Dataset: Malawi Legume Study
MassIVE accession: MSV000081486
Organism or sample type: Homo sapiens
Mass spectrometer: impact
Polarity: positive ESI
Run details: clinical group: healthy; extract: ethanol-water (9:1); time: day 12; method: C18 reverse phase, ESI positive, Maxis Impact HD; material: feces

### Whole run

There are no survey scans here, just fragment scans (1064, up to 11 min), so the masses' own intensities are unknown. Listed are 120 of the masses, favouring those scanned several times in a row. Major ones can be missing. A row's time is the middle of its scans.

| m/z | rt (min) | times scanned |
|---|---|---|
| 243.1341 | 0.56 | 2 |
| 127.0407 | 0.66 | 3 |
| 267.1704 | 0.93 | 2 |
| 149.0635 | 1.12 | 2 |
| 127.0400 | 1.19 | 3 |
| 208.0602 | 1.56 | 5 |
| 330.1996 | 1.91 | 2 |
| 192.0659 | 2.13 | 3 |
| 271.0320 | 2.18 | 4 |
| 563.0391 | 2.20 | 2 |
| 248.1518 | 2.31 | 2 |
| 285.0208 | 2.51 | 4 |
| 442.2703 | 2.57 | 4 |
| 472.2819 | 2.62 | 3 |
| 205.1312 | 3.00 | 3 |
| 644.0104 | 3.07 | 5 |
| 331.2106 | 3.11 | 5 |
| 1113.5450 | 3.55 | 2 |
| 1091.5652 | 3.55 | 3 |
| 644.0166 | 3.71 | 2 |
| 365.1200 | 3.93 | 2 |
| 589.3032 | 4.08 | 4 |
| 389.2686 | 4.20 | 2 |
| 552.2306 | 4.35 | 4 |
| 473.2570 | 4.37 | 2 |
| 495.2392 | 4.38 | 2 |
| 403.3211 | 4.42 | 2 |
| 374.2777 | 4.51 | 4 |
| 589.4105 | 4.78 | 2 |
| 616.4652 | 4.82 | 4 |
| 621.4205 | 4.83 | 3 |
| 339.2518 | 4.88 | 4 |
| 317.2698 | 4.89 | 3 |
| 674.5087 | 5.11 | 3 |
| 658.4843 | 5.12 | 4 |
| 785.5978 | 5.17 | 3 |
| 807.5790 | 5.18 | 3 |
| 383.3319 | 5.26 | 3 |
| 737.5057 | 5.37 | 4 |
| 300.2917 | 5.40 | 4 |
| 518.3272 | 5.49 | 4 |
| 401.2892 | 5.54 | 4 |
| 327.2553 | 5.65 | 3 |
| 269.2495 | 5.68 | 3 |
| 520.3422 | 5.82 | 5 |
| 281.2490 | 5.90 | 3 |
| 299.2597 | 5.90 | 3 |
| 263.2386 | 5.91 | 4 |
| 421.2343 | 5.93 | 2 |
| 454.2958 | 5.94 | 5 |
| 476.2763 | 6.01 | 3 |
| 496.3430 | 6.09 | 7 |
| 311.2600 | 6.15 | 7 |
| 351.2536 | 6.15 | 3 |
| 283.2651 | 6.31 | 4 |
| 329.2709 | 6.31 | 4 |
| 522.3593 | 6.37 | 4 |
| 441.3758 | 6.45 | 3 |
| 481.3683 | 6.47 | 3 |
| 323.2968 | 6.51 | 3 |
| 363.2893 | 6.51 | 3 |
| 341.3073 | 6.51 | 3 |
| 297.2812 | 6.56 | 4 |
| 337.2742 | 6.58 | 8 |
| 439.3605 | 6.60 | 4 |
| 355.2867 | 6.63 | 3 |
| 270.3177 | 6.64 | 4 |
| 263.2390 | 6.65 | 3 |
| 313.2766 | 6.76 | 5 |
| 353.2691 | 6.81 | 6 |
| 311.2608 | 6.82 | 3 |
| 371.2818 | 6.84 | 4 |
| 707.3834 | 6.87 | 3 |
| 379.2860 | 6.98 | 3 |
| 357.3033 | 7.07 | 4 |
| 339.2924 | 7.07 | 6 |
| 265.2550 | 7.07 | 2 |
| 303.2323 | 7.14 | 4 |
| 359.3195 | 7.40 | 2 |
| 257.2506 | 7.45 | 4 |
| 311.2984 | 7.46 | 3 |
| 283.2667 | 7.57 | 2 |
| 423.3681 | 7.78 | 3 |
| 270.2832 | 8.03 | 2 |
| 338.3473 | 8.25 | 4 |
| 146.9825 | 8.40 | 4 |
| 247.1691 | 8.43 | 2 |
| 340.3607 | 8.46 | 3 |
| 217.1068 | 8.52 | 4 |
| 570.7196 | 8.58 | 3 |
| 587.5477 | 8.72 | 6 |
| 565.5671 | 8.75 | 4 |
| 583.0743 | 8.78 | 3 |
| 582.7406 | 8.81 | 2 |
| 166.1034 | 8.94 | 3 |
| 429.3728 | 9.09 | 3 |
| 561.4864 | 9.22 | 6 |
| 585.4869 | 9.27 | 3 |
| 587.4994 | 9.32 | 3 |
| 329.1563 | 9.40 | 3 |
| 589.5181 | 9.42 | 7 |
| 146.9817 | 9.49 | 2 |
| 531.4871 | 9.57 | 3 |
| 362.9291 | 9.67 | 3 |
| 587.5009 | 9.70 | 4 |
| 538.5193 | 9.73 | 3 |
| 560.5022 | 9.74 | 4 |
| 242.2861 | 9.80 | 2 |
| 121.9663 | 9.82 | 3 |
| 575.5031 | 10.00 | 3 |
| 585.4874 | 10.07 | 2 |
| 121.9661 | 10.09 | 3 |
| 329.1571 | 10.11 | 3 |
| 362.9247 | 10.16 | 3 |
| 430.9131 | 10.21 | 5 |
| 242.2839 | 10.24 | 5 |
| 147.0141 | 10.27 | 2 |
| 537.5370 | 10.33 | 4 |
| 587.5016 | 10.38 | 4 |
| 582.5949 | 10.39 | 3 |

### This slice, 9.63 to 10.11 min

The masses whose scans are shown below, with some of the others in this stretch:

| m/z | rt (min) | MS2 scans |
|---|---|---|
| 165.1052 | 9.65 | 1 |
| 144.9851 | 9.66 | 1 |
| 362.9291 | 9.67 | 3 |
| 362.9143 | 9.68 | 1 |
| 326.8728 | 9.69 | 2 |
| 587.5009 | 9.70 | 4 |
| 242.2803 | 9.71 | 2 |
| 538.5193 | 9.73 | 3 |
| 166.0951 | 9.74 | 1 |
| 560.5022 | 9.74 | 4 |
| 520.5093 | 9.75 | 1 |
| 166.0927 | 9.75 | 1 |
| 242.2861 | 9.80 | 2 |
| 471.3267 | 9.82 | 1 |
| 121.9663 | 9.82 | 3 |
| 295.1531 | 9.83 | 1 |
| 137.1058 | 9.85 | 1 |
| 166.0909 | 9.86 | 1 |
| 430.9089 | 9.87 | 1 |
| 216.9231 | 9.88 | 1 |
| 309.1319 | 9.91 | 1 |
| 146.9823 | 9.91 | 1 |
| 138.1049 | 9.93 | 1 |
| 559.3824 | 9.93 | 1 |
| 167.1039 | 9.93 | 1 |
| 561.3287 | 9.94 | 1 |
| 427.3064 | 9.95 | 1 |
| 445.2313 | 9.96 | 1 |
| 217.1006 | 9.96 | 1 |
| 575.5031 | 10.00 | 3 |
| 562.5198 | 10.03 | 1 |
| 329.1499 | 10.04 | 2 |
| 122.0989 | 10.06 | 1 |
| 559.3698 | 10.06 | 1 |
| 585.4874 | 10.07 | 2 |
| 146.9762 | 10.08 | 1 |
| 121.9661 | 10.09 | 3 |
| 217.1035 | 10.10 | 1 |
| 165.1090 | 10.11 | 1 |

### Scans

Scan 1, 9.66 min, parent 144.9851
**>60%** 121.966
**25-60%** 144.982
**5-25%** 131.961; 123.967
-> Ion formula probably C5H2N2NaS+. A better scan would help confirm this. Much of the strong signal is not assigned to this ion.

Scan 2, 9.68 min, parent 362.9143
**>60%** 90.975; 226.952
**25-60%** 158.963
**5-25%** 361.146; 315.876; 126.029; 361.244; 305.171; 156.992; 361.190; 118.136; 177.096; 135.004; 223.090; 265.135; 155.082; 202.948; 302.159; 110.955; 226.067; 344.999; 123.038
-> Reads as inorganic or metal-containing ion.

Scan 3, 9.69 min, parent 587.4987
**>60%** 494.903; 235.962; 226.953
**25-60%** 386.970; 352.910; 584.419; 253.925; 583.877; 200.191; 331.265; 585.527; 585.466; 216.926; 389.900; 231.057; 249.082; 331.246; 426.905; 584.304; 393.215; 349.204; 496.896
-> Ion formula probably C38H67O4+. A better scan would help confirm this.

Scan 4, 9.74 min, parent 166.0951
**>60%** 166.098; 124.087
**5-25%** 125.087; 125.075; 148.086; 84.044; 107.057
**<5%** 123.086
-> Candidate ion formulas, none certain: C6H13N3NaO+ 0.23. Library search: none.

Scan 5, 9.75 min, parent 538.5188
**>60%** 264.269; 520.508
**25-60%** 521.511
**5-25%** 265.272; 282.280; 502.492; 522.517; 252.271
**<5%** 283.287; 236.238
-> Cer 18:1;O2/16:0, C34H67NO3, [M+H]+; ceramide by its class-specific fragments.
Annotated peaks:
m/z 252.271 C17H34N+
m/z 264.269 C18H34N+
m/z 282.280 C18H36NO+
m/z 520.508 C34H66NO2+

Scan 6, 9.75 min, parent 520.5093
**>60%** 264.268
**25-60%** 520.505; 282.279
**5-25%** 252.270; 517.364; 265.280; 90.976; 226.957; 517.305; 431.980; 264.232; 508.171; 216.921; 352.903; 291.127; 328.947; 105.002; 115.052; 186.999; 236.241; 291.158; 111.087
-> Comes out with scan 5, and together they fit one molecule, C34H67NO3, as [M+H]+ there and [M+H-H2O]+ here. The ion is then C34H66NO2+.
Annotated peaks:
m/z 236.241 C16H30N+
m/z 252.270 C17H34N+
m/z 264.232 C17H30NO+
m/z 264.268 C18H34N+
m/z 282.279 C18H36NO+

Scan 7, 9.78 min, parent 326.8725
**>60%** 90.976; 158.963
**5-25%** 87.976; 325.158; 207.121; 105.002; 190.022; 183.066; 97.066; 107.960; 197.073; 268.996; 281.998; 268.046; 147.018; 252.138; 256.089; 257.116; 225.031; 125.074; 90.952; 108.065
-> Reads as inorganic or metal-containing ion. A better scan would help confirm this.

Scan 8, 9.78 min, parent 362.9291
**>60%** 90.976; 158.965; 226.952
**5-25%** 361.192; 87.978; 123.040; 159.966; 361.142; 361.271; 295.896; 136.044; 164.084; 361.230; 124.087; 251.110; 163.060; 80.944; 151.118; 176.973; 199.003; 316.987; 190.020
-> Reads as salt cluster ion.

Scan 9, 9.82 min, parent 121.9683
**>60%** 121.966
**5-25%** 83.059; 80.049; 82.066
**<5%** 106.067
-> Reads as inorganic or metal-containing ion. A better scan would help confirm this.

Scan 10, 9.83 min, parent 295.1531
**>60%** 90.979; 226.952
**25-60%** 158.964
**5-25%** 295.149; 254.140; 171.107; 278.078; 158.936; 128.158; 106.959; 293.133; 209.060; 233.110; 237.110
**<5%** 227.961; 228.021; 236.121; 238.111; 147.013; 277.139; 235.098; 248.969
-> Reads as inorganic or metal-containing ion.

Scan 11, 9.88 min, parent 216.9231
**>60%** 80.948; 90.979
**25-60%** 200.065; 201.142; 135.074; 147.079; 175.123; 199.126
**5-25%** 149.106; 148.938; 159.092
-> Probably not a sample metabolite as such: salt cluster ion, C2O2ClF3Na3+. A better scan would help confirm this.

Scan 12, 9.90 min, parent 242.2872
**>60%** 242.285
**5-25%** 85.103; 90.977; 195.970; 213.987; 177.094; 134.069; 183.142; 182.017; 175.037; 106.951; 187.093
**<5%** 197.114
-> The ion is C16H36N+. A better scan would help confirm this.

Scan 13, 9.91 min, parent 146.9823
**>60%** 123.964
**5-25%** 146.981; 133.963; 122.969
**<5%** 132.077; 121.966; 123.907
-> Reads as inorganic or metal-containing ion.

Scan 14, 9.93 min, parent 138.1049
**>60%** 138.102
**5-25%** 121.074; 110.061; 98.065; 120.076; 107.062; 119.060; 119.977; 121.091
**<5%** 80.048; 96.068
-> The ion is C7H12N3+. A better scan would help confirm this.

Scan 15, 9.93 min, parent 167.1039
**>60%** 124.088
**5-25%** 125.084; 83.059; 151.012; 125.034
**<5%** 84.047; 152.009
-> No formula scored well. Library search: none.

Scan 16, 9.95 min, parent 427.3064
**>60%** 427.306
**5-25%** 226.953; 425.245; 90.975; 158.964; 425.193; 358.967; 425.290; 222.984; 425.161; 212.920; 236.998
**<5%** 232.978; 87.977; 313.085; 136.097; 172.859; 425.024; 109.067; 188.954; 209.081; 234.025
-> By mass alone: 136.097 C5H14NO3+, 109.067 C7H9O+. No formula scored well. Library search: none.

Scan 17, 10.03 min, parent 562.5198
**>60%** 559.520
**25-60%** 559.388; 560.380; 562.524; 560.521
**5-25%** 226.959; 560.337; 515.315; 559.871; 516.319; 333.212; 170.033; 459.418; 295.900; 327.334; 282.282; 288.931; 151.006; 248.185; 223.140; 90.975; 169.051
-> Ion formula probably C36H68NO3+. A better scan would help confirm this. Much of the strong signal is not assigned to this ion.

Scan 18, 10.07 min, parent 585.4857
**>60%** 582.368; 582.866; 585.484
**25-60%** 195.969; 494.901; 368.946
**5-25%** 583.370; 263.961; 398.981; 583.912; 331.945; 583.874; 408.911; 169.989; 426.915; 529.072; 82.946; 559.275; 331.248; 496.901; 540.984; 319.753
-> Ion formula probably C36H66NaO4+. A better scan would help confirm this. Much of the strong signal is not assigned to this ion.

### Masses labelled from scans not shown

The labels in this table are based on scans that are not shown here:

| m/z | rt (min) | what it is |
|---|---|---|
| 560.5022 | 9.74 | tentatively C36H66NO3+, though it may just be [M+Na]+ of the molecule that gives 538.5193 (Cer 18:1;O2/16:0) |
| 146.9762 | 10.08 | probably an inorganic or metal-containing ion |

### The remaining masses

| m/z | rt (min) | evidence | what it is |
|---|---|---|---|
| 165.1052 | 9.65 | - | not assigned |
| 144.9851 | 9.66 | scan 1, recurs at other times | tentatively C5H2N2NaS+ (the spectrum may be mixed) (perhaps background, or a peak's tail) |
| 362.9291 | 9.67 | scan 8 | probably a salt cluster ion |
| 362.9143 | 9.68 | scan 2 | probably an inorganic or metal-containing ion |
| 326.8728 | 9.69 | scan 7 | probably an inorganic or metal-containing ion |
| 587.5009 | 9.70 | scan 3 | tentatively C38H67O4+ |
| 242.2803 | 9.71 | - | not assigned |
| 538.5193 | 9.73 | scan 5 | Cer 18:1;O2/16:0, C34H67NO3 [M+H]+ |
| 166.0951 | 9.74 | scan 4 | not assigned |
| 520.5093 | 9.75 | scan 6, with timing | probably [M+H-H2O]+ of the molecule that gives 538.5193 (Cer 18:1;O2/16:0) |
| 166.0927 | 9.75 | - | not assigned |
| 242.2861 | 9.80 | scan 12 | probably C16H36N+ |
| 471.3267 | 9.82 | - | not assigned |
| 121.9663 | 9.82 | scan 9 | probably an inorganic or metal-containing ion |
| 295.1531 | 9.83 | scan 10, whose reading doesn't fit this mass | not assigned |
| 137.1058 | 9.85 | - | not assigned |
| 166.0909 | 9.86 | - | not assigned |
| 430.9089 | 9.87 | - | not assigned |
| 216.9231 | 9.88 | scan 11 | probably a salt cluster ion |
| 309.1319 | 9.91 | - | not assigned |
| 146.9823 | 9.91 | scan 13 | probably an inorganic or metal-containing ion |
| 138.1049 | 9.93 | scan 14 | probably C7H12N3+ |
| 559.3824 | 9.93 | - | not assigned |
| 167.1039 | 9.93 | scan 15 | not assigned |
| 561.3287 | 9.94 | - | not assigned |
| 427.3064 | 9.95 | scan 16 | not assigned |
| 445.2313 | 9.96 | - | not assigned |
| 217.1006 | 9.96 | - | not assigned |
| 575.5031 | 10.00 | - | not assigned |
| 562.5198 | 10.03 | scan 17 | tentatively C36H68NO3+ (the spectrum may be mixed) |
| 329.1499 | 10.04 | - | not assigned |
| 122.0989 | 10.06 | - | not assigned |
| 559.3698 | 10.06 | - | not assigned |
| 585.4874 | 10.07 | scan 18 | tentatively C36H66NaO4+ (the spectrum may be mixed) |
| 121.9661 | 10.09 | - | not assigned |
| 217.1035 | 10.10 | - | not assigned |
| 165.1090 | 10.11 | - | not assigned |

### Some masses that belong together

- At 9.73 min, 2 masses probably come from one molecule, Cer 18:1;O2/16:0 (C34H67NO3): 538.5193 [M+H]+ and 520.5093 [M+H-H2O]+.